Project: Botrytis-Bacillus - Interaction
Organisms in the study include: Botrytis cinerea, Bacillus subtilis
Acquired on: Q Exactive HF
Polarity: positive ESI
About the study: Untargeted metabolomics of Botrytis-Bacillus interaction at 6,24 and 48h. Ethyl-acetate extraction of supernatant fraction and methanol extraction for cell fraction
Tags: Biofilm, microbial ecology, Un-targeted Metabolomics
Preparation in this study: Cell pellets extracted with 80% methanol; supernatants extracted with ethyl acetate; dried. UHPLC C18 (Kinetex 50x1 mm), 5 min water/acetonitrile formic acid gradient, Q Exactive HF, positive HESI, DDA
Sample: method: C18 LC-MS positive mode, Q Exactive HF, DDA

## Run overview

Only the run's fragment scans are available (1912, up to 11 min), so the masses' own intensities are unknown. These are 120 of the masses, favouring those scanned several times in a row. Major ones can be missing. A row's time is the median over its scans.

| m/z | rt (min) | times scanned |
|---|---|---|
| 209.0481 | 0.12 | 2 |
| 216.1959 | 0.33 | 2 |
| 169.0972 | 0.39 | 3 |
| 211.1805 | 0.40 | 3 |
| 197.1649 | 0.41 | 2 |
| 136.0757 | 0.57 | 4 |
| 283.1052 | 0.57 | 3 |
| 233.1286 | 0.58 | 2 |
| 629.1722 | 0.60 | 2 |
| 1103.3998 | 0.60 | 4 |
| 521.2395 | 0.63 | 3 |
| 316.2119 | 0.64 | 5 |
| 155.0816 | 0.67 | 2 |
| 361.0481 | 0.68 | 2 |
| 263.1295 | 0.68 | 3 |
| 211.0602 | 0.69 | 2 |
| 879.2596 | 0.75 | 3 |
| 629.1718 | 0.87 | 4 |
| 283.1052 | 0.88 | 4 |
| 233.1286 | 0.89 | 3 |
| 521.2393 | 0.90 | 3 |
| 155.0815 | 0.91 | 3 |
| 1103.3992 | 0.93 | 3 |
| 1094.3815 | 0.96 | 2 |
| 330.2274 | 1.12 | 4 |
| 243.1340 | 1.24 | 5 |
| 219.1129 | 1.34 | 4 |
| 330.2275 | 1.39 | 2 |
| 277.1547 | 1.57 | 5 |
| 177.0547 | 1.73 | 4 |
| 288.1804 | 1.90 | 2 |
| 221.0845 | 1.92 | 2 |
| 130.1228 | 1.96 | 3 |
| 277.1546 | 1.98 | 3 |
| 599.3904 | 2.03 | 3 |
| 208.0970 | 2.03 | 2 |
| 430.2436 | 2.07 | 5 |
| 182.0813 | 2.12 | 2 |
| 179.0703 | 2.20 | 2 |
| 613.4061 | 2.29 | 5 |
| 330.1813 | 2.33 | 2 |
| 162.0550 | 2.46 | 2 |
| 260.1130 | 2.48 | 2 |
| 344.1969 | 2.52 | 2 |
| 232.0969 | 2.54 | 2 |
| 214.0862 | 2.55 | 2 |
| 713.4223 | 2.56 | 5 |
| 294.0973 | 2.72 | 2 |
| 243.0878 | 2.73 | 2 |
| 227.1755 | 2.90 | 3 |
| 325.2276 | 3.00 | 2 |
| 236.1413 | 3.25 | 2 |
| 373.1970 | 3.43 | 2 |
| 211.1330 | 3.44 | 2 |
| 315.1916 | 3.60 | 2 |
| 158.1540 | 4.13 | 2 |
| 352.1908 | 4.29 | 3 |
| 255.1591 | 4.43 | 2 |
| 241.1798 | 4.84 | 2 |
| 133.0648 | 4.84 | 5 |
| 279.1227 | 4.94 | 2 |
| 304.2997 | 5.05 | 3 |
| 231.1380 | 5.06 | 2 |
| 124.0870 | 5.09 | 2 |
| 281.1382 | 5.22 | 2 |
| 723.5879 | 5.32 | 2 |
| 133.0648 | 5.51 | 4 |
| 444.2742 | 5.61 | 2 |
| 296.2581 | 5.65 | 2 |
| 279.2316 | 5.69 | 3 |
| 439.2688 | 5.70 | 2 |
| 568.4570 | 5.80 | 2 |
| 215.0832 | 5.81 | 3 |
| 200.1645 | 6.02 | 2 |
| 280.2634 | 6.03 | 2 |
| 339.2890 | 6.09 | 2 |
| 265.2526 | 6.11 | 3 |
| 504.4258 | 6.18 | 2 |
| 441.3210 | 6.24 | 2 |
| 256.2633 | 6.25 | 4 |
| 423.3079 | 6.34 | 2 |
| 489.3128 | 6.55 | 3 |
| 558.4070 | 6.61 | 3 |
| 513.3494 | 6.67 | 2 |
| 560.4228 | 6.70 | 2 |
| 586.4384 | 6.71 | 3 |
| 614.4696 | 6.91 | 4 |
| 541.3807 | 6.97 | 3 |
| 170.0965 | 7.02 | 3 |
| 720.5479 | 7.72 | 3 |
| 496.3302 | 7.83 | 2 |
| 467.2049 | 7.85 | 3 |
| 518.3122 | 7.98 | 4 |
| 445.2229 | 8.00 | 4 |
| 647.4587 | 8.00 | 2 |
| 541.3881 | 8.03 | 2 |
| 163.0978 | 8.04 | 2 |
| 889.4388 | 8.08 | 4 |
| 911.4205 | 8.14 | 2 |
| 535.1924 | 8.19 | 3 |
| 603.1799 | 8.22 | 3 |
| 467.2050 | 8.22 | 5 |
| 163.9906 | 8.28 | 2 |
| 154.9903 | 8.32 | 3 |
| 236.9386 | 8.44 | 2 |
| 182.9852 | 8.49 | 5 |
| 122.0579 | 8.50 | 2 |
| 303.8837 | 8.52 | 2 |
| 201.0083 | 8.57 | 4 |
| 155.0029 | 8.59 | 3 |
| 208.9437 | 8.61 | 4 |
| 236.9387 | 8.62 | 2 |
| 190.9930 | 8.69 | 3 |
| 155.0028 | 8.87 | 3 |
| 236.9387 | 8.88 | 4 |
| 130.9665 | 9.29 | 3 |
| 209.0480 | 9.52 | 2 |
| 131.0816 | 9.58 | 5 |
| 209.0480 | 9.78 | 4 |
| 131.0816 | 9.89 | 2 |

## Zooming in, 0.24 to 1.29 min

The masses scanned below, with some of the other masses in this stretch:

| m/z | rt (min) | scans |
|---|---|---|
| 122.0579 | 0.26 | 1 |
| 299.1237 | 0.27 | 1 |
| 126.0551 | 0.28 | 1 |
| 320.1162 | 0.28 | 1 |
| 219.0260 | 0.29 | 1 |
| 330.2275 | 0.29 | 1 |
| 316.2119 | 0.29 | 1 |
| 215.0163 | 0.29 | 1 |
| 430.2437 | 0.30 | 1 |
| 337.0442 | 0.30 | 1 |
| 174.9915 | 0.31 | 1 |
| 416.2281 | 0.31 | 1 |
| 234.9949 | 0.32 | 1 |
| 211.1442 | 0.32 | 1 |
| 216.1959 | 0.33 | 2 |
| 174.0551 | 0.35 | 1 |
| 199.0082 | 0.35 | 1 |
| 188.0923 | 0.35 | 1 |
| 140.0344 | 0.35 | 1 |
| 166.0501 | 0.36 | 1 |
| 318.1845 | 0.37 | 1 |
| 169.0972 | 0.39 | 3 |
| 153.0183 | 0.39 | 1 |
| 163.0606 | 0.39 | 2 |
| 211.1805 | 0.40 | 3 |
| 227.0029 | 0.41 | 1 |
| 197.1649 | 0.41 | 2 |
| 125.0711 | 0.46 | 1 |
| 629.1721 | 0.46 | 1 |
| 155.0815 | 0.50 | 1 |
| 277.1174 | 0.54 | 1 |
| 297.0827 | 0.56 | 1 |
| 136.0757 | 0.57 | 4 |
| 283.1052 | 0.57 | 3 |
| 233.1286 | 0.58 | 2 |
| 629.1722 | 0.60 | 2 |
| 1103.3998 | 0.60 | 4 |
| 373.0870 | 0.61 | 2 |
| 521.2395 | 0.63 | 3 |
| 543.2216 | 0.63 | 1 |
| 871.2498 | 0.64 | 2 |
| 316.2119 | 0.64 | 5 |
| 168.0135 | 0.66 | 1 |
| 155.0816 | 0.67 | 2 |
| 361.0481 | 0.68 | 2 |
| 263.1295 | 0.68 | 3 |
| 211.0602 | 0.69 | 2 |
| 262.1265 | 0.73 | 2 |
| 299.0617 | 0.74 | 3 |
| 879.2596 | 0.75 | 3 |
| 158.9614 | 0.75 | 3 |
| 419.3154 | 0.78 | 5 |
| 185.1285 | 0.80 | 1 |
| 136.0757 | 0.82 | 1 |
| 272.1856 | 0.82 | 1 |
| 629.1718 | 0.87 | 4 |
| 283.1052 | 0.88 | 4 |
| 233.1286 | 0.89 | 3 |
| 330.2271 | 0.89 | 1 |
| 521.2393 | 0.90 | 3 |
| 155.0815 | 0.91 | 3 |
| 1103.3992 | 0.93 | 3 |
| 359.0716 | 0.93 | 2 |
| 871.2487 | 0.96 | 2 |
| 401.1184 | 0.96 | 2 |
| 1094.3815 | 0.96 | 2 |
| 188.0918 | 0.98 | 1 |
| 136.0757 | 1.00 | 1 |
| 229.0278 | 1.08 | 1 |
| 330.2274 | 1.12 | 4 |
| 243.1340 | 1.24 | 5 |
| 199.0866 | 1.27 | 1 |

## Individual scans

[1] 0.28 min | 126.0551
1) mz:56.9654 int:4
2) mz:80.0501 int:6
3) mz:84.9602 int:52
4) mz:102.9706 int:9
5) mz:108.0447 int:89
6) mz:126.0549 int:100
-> C6H8NO2+; most likely C6H7NO2 as [M+H]+. No structure assigned.
Ranked candidates for C6H7NO2 [M+H]+: 4-Aminocatechol, Nc1ccc(O)c(O)c1 (13%); other (87%)
Peak assignments: 80.0501 C5H6N+; 108.0447 C6H6NO+; 126.0549 C6H8NO2+ (precursor)

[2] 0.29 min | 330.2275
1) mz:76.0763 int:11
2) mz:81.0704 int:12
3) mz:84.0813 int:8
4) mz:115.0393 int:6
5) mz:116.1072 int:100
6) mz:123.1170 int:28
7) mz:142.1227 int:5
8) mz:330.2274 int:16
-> C17H32NO5+; most likely C17H31NO5 as [M+H]+. No structure assigned. Likely class: Fatty Acyls.
Ranked candidates for C17H31NO5 [M+H]+: COCCN1C(C)(C)CC(OC(=O)CCCC(=O)O)CC1(C)C (in silico) (9%); COCCN1C(C)(C)CC(OC(=O)CCC(=O)OC)CC1(C)C (in silico) (6%); other (85%)
Peak assignments: 76.0763 C3H10NO+; 81.0704 C6H9+; 84.0813 C5H10N+; 115.0393 C5H7O3+; 116.1072 C6H14NO+; 123.1170 C9H15+; 142.1227 C8H16NO+; 330.2274 C17H32NO5+ (precursor)

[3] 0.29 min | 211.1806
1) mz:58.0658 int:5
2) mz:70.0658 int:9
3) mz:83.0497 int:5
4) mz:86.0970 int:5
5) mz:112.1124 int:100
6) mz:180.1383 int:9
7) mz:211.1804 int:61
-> Composition C12H23N2O+; not identified further.
Peak assignments: 58.0658 C3H8N+; 70.0658 C4H8N+; 83.0497 C5H7O+; 86.0970 C5H12N+; 112.1124 C7H14N+; 180.1383 C11H18NO+; 211.1804 C12H23N2O+ (precursor)

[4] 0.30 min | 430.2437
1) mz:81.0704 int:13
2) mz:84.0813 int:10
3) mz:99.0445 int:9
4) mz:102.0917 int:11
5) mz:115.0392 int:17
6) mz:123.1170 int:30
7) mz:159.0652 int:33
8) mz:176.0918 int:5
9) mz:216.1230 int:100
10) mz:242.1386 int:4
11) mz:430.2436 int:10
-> Composition C21H36NO8+; not identified further. Likely class: Carboxylic acids and derivatives.
Peak assignments: 81.0704 C6H9+; 84.0813 C5H10N+; 99.0445 C5H7O2+; 102.0917 C5H12NO+; 115.0392 C5H7O3+; 123.1170 C9H15+; 159.0652 C7H11O4+; 176.0918 C7H14NO4+; 216.1230 C10H18NO4+; 242.1386 C12H20NO4+; 430.2436 C21H36NO8+ (precursor)

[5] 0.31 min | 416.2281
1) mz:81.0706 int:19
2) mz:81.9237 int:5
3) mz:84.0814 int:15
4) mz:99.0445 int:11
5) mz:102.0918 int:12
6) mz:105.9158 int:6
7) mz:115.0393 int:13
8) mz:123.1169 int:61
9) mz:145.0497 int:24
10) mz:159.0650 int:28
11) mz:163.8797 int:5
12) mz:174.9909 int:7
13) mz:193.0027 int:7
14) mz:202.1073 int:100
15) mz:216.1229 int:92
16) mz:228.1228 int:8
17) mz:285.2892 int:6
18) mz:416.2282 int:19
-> C20H34NO8+; most likely C20H33NO8 as [M+H]+. No structure assigned.
Peak assignments: 81.0706 C6H9+; 84.0814 C5H10N+; 99.0445 C5H7O2+; 102.0918 C5H12NO+; 115.0393 C5H7O3+; 123.1169 C9H15+; 145.0497 C6H9O4+; 159.0650 C7H11O4+; 202.1073 C9H16NO4+; 216.1229 C10H18NO4+; 228.1228 C11H18NO4+; 416.2282 C20H34NO8+ (precursor)

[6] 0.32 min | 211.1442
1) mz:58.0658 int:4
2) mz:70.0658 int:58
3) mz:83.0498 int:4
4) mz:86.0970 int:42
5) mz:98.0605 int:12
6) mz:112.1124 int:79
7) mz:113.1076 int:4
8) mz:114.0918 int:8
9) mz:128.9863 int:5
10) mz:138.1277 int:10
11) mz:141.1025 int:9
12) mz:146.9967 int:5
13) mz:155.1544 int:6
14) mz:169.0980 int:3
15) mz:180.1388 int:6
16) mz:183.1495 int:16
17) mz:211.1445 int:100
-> C11H19N2O2+; most likely C11H18N2O2 as [M+H]+. No structure assigned.
Ranked candidates for C11H18N2O2 [M+H]+: Cyclo(proline-leucine), CC(C)CC1NC(=O)C2CCCN2C1=O (21%); 3-cyclopropyl-6-(2-methylpropyl)piperazine-2,5-dione, CC(C)CC1NC(=O)C(C2CC2)NC1=O (3%); other (76%)
Peak assignments: 58.0658 C3H8N+; 70.0658 C4H8N+; 83.0498 C5H7O+; 86.0970 C5H12N+; 98.0605 C5H8NO+; 112.1124 C7H14N+; 113.1076 C6H13N2+; 114.0918 C6H12NO+; 138.1277 C9H16N+; 141.1025 C7H13N2O+; 155.1544 C9H19N2+; 169.0980 C8H13N2O2+; 183.1495 C10H19N2O+; 211.1445 C11H19N2O2+ (precursor)

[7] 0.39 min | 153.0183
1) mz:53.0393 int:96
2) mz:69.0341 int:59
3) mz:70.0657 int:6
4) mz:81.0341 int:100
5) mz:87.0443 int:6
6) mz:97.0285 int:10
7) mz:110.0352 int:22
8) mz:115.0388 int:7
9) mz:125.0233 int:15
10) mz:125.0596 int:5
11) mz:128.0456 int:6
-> Composition C7H5O4+; not identified further.
Peak assignments: 53.0393 C4H5+; 69.0341 C4H5O+; 81.0341 C5H5O+; 97.0285 C5H5O2+; 125.0233 C6H5O3+

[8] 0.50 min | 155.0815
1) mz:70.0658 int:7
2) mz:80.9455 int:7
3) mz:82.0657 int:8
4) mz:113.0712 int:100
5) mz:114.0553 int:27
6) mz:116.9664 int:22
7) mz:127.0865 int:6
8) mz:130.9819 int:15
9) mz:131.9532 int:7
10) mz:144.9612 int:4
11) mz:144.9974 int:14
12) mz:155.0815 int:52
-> C7H11N2O2+; most likely C7H10N2O2 as [M+H]+. No structure assigned.
Peak assignments: 70.0658 C4H8N+; 82.0657 C5H8N+; 113.0712 C5H9N2O+; 114.0553 C5H8NO2+; 127.0865 C6H11N2O+; 155.0815 C7H11N2O2+ (precursor)

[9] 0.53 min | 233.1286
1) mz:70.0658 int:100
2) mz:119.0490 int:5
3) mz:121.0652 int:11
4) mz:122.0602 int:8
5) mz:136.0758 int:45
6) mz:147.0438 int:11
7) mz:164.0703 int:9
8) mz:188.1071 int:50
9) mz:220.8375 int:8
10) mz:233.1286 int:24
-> Composition C13H17N2O2+; not identified further.
Peak assignments: 70.0658 C4H8N+; 119.0490 C8H7O+; 121.0652 C8H9O+; 122.0602 C7H8NO+; 136.0758 C8H10NO+; 147.0438 C9H7O2+; 164.0703 C9H10NO2+; 188.1071 C12H14NO+; 233.1286 C13H17N2O2+ (precursor)

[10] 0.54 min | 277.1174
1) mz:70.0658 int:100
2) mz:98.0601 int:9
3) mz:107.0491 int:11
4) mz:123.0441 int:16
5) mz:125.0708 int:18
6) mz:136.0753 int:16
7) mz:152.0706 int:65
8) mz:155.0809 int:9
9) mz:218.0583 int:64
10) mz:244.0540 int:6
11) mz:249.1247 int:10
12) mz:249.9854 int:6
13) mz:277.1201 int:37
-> [M+H]+ of C14H16N2O4; a weak lead is JS-3, O=C1NC(Cc2ccc(O)c(O)c2)C(=O)N2CCCC12 or something close to it. Likely class: Carboxylic acids and derivatives.
Peak assignments: 70.0658 C4H8N+; 98.0601 C5H8NO+; 107.0491 C7H7O+; 123.0441 C7H7O2+; 125.0708 C6H9N2O+; 136.0753 C8H10NO+; 152.0706 C8H10NO2+; 218.0583 C12H10O4+•; 249.1247 C13H17N2O3+; 277.1201 C14H17N2O4+ (precursor)

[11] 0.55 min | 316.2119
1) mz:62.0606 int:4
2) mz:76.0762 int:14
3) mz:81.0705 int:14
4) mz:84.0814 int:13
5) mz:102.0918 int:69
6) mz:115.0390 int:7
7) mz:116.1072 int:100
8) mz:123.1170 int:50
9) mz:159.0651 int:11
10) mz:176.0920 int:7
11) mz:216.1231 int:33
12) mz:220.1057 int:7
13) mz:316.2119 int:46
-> [M+H]+ of C16H29NO5; a weak lead is COC(=O)CCC(=O)OCCN1C(C)(C)CC(O)CC1(C)C or something close to it.
Ranked candidates for C16H29NO5 [M+H]+: COC(=O)CCC(=O)OCCN1C(C)(C)CC(O)CC1(C)C (32%); C=C(CC(=O)OC)OOCCN1C(C)(C)CC(O)CC1(C)C (6%); COC(=O)CCC(=O)OCCN1C(C)(C)CCC(O)C1(C)C (5%); COC(=O)CCC(=O)OC1CC(C)(C)N(CCO)C(C)(C)C1 (in silico) (3%); other (54%)
Peak assignments: 62.0606 C2H8NO+; 76.0762 C3H10NO+; 81.0705 C6H9+; 84.0814 C5H10N+; 102.0918 C5H12NO+; 115.0390 C5H7O3+; 116.1072 C6H14NO+; 123.1170 C9H15+; 159.0651 C7H11O4+; 176.0920 C7H14NO4+; 216.1231 C10H18NO4+; 316.2119 C16H30NO5+ (precursor)

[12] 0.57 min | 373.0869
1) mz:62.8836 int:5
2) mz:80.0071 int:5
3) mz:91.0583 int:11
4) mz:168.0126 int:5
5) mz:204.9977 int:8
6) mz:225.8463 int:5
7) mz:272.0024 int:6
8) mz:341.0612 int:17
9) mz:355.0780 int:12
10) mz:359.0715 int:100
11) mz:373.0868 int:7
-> Mass differences fit H2O to 355.0780, CH4O to 341.0612. Candidate ion formulas, none certain: C19H19ClN2O2P+ 0.25.

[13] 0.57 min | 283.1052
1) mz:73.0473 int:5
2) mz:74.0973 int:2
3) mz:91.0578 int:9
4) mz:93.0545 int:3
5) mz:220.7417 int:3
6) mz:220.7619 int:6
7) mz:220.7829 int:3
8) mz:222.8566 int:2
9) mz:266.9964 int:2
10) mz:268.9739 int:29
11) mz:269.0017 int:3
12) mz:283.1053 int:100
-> Composition C14H16N2NaO3+; not identified further. Another ion of the same compound would help confirm this.

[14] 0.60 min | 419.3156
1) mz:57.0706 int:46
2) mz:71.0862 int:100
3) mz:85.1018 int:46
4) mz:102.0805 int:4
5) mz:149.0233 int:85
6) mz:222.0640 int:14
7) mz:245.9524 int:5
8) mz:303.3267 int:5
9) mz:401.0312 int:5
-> C26H43O4+; most likely C26H42O4 as [M+H]+. No structure assigned. Likely class: Benzene and substituted derivatives.
Peak assignments: 57.0706 C4H9+; 71.0862 C5H11+; 85.1018 C6H13+; 149.0233 C8H5O3+

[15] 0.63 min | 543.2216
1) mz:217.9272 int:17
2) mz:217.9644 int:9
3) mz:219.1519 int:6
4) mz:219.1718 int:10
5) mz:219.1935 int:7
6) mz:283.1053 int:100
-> Composition C28H32N4NaO6+; not identified further. Another ion of the same compound would help confirm this.

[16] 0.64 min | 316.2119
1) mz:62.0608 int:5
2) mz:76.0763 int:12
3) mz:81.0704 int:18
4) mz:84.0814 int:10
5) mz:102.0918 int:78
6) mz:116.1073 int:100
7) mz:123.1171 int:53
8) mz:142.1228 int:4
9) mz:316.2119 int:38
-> [M+H]+ of C16H29NO5; a weak lead is COC(=O)CCC(=O)OCCN1C(C)(C)CC(O)CC1(C)C or something close to it.
Ranked candidates for C16H29NO5 [M+H]+: COC(=O)CCC(=O)OCCN1C(C)(C)CC(O)CC1(C)C (32%); C=C(CC(=O)OC)OOCCN1C(C)(C)CC(O)CC1(C)C (6%); COC(=O)CCC(=O)OCCN1C(C)(C)CCC(O)C1(C)C (5%); COC(=O)CCC(=O)OC1CC(C)(C)N(CCO)C(C)(C)C1 (in silico) (3%); other (54%)
Peak assignments: 62.0608 C2H8NO+; 76.0763 C3H10NO+; 81.0704 C6H9+; 84.0814 C5H10N+; 102.0918 C5H12NO+; 116.1073 C6H14NO+; 123.1171 C9H15+; 142.1228 C8H16NO+; 316.2119 C16H30NO5+ (precursor)

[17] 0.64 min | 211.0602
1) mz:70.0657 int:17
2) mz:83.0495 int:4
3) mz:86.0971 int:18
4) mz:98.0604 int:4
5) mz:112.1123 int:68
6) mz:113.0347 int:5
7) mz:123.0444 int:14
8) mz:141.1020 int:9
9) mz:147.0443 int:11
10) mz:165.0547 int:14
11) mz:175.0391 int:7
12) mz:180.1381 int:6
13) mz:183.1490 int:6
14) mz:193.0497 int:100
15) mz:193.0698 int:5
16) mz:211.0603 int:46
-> Mass differences fit H2O to 193.0497, CH2O2 to 165.0547, CH2O2 + H2O to 147.0443. Low-mass fragments fit 123.0444 C7H7O2+.

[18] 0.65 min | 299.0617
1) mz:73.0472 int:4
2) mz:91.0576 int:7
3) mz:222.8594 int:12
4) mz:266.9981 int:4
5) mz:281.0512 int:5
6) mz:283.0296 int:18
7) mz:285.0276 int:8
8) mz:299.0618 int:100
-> Reads as metal adduct ion.

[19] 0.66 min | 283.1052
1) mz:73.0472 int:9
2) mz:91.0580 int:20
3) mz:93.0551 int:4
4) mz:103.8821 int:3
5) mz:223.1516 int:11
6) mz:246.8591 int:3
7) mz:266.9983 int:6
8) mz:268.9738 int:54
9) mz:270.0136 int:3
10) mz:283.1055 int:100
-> Composition C14H16N2NaO3+; not identified further. Another ion of the same compound would help confirm this.

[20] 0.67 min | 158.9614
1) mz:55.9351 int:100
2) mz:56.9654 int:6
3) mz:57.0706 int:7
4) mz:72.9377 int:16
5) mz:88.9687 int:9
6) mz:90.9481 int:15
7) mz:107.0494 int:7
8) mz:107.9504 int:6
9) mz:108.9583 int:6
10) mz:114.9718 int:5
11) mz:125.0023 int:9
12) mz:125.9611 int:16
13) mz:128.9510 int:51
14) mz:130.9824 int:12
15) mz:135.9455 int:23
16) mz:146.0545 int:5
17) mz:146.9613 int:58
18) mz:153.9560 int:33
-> Reads as salt cluster ion.

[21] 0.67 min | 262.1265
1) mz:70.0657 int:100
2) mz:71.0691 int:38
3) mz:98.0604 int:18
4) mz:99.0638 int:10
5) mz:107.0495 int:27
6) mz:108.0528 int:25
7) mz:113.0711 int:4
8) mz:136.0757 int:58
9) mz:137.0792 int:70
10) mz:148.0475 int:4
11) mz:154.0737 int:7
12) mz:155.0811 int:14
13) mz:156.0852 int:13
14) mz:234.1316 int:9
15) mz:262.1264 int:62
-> [M+H]+ of C14H16N2O3: cyclo(tyrosyl-prolyl), O=C1NC(Cc2ccc(O)cc2)C(=O)N2CCCC12, or an isomer much like it. Likely class: Carboxylic acids and derivatives. The selected precursor is its M+1 isotope peak.

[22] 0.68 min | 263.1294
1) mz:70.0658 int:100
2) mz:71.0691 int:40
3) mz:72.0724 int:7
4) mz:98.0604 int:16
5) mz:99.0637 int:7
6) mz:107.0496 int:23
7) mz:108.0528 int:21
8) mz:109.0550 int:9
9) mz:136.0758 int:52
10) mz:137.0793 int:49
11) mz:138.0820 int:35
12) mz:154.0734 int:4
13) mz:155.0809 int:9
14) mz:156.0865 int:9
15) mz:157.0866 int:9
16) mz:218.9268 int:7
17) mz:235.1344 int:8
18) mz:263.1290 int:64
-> Low-mass fragments fit 157.0866 C8H13O3+, 107.0496 C7H7O+, 70.0658 C4H8N+. Often a marker: 70.0658 (proline immonium); isomers are possible.

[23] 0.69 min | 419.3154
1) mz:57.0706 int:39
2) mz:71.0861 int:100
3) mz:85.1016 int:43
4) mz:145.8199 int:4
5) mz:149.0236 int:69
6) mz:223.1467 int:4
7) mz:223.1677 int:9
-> C26H43O4+; most likely C26H42O4 as [M+H]+. No structure assigned. Likely class: Benzene and substituted derivatives.
Peak assignments: 57.0706 C4H9+; 71.0861 C5H11+; 85.1016 C6H13+; 149.0236 C8H5O3+

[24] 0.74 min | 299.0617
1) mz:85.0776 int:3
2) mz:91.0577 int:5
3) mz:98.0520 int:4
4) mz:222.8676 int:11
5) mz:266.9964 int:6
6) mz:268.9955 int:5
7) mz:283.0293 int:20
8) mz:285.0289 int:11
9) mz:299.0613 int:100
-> Reads as metal adduct ion.

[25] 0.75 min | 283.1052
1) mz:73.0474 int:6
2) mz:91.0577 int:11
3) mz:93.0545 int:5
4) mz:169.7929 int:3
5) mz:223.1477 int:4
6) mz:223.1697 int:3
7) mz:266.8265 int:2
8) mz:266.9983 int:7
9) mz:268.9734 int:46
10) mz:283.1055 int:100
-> Composition C14H16N2NaO3+; not identified further. Another ion of the same compound would help confirm this.

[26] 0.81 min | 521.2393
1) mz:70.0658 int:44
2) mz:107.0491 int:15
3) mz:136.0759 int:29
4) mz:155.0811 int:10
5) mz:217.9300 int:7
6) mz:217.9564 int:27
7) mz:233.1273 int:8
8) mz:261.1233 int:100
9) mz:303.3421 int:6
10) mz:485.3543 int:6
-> Composition C28H33N4O6+; not identified further. Likely class: Carboxylic acids and derivatives.
Peak assignments: 70.0658 C4H8N+; 107.0491 C7H7O+; 136.0759 C8H10NO+; 155.0811 C7H11N2O2+; 261.1233 C14H17N2O3+

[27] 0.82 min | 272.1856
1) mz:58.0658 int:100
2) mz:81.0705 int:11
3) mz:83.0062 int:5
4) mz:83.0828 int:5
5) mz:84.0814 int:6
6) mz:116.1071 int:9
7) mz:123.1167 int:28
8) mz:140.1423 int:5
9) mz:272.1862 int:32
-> C14H26NO4+; most likely C14H25NO4 as [M+H]+. No structure assigned. Likely class: Fatty Acyls.
Ranked candidates for C14H25NO4 [M+H]+: COC(=O)CCC(=O)OC1CC(C)(C)NC(C)(C)C1 (25%); CC1(C)CC(OC(=O)CCCC(=O)O)CC(C)(C)N1 (23%); CC(CC(=O)OC1CC(C)(C)NC(C)(C)C1)C(=O)O (4%); other (48%)
Peak assignments: 58.0658 C3H8N+; 81.0705 C6H9+; 84.0814 C5H10N+; 116.1071 C6H14NO+; 123.1167 C9H15+; 272.1862 C14H26NO4+ (precursor)

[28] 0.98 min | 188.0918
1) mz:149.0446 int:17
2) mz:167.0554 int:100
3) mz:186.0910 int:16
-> Reads as siloxane background ion.

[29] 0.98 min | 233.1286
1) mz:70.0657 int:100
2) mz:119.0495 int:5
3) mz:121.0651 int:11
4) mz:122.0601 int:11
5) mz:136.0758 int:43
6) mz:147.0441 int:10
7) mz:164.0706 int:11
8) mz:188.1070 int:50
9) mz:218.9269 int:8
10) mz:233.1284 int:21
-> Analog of tyrosyl-proline (NC(Cc1ccc(O)cc1)C(=O)N1CCCC1C(=O)O); mass difference -46.0055, -CH2O2. Ion C13H17N2O2+, neutral C13H16N2O2. Treat the relationship as a lead only.
Peak assignments: 70.0657 C4H8N+; 119.0495 C8H7O+; 121.0651 C8H9O+; 136.0758 C8H10NO+; 147.0441 C9H7O2+; 188.1070 C12H14NO+; 233.1284 C13H17N2O2+ (precursor)

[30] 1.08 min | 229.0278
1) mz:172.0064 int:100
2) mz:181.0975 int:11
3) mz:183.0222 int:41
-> C8H9N2O4S+; most likely C8H8N2O4S as [M+H]+. No structure assigned.
Ranked candidates for C8H8N2O4S [M+H]+: NC1C(=O)N2C(C(=O)O)=C(C=O)CSC12 (7%); CC(=O)c1nc(C(=O)NCC(=O)O)cs1 (in silico) (3%); other (90%)
Peak assignments: 172.0064 C6H6NO3S+; 183.0222 C7H7N2O2S+

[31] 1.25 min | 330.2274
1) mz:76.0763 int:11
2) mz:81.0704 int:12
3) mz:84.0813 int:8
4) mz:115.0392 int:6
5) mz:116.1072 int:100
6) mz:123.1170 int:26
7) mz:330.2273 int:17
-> C17H32NO5+; most likely C17H31NO5 as [M+H]+. No structure assigned. Likely class: Fatty Acyls.
Ranked candidates for C17H31NO5 [M+H]+: COCCN1C(C)(C)CC(OC(=O)CCCC(=O)O)CC1(C)C (in silico) (9%); COCCN1C(C)(C)CC(OC(=O)CCC(=O)OC)CC1(C)C (in silico) (6%); other (85%)
Peak assignments: 76.0763 C3H10NO+; 81.0704 C6H9+; 84.0813 C5H10N+; 115.0392 C5H7O3+; 116.1072 C6H14NO+; 123.1170 C9H15+; 330.2273 C17H32NO5+ (precursor)

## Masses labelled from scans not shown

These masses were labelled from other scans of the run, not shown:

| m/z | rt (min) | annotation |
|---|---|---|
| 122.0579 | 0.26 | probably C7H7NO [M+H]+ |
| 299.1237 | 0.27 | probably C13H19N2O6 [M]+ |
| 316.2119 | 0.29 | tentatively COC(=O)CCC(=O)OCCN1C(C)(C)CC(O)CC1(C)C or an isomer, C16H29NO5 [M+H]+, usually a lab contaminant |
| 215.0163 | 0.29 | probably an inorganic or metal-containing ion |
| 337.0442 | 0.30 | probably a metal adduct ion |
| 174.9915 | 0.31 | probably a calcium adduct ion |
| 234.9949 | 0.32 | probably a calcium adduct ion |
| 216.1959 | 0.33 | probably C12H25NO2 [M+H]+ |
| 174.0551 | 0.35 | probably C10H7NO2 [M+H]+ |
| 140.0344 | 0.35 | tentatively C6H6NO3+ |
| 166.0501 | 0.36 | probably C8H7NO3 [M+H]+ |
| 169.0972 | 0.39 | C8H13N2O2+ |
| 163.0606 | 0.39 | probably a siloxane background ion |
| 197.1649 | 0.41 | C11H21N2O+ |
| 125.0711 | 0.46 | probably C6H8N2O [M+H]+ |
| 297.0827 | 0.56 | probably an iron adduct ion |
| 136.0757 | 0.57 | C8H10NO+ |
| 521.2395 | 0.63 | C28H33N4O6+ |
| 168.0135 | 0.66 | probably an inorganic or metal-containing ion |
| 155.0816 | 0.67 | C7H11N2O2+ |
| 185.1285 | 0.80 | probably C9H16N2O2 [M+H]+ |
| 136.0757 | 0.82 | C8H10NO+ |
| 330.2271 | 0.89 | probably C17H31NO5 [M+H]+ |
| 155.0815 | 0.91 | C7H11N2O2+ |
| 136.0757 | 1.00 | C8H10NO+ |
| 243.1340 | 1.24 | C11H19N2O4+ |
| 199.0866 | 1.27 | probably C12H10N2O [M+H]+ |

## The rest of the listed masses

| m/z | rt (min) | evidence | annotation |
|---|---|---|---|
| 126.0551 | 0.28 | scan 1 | probably C6H7NO2 [M+H]+ |
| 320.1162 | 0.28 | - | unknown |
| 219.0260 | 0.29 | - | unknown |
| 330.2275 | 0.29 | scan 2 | probably C17H31NO5 [M+H]+ |
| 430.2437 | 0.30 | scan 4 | C21H36NO8+ |
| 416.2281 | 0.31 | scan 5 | probably C20H33NO8 [M+H]+ |
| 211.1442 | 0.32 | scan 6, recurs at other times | probably C11H18N2O2 [M+H]+ (perhaps background, or a peak's tail) |
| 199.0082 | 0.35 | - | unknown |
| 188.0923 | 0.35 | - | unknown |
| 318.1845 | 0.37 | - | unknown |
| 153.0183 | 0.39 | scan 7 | C7H5O4+ |
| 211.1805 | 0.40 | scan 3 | C12H23N2O+ |
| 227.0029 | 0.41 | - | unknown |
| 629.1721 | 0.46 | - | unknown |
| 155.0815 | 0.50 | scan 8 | probably C7H10N2O2 [M+H]+ |
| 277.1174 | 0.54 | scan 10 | tentatively JS-3 or an isomer, C14H16N2O4 [M+H]+ |
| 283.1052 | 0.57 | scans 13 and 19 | probably C14H16N2NaO3+ |
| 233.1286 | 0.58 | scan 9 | C13H17N2O2+ |
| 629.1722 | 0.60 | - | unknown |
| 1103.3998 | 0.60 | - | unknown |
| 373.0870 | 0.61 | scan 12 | unknown |
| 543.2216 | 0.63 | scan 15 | probably C28H32N4NaO6+ |
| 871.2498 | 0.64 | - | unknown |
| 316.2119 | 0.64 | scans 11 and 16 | tentatively COC(=O)CCC(=O)OCCN1C(C)(C)CC(O)CC1(C)C or an isomer, C16H29NO5 [M+H]+, usually a lab contaminant |
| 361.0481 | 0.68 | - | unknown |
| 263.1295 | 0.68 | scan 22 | unknown |
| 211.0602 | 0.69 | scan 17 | unknown |
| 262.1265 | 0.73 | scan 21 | perhaps an isotope peak of C14H17N2O3+ |
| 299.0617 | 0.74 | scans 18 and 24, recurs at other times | probably a metal adduct ion (perhaps background, or a peak's tail) |
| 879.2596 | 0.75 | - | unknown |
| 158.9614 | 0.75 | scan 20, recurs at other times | probably a salt cluster ion (perhaps background, or a peak's tail) |
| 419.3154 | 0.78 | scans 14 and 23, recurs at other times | probably C26H42O4 [M+H]+ (perhaps background, or a peak's tail) |
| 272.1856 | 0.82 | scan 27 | probably C14H25NO4 [M+H]+ |
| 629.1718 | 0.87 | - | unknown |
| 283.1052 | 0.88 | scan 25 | probably C14H16N2NaO3+ |
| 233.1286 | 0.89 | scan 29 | C13H17N2O2+ |
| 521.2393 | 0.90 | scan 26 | C28H33N4O6+ |
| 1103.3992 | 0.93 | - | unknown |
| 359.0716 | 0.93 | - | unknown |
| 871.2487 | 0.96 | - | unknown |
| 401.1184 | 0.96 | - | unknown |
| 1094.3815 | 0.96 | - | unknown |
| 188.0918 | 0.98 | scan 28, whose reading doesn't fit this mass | unknown |
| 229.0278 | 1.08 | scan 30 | probably C8H8N2O4S [M+H]+ |
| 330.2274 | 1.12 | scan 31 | probably C17H31NO5 [M+H]+ |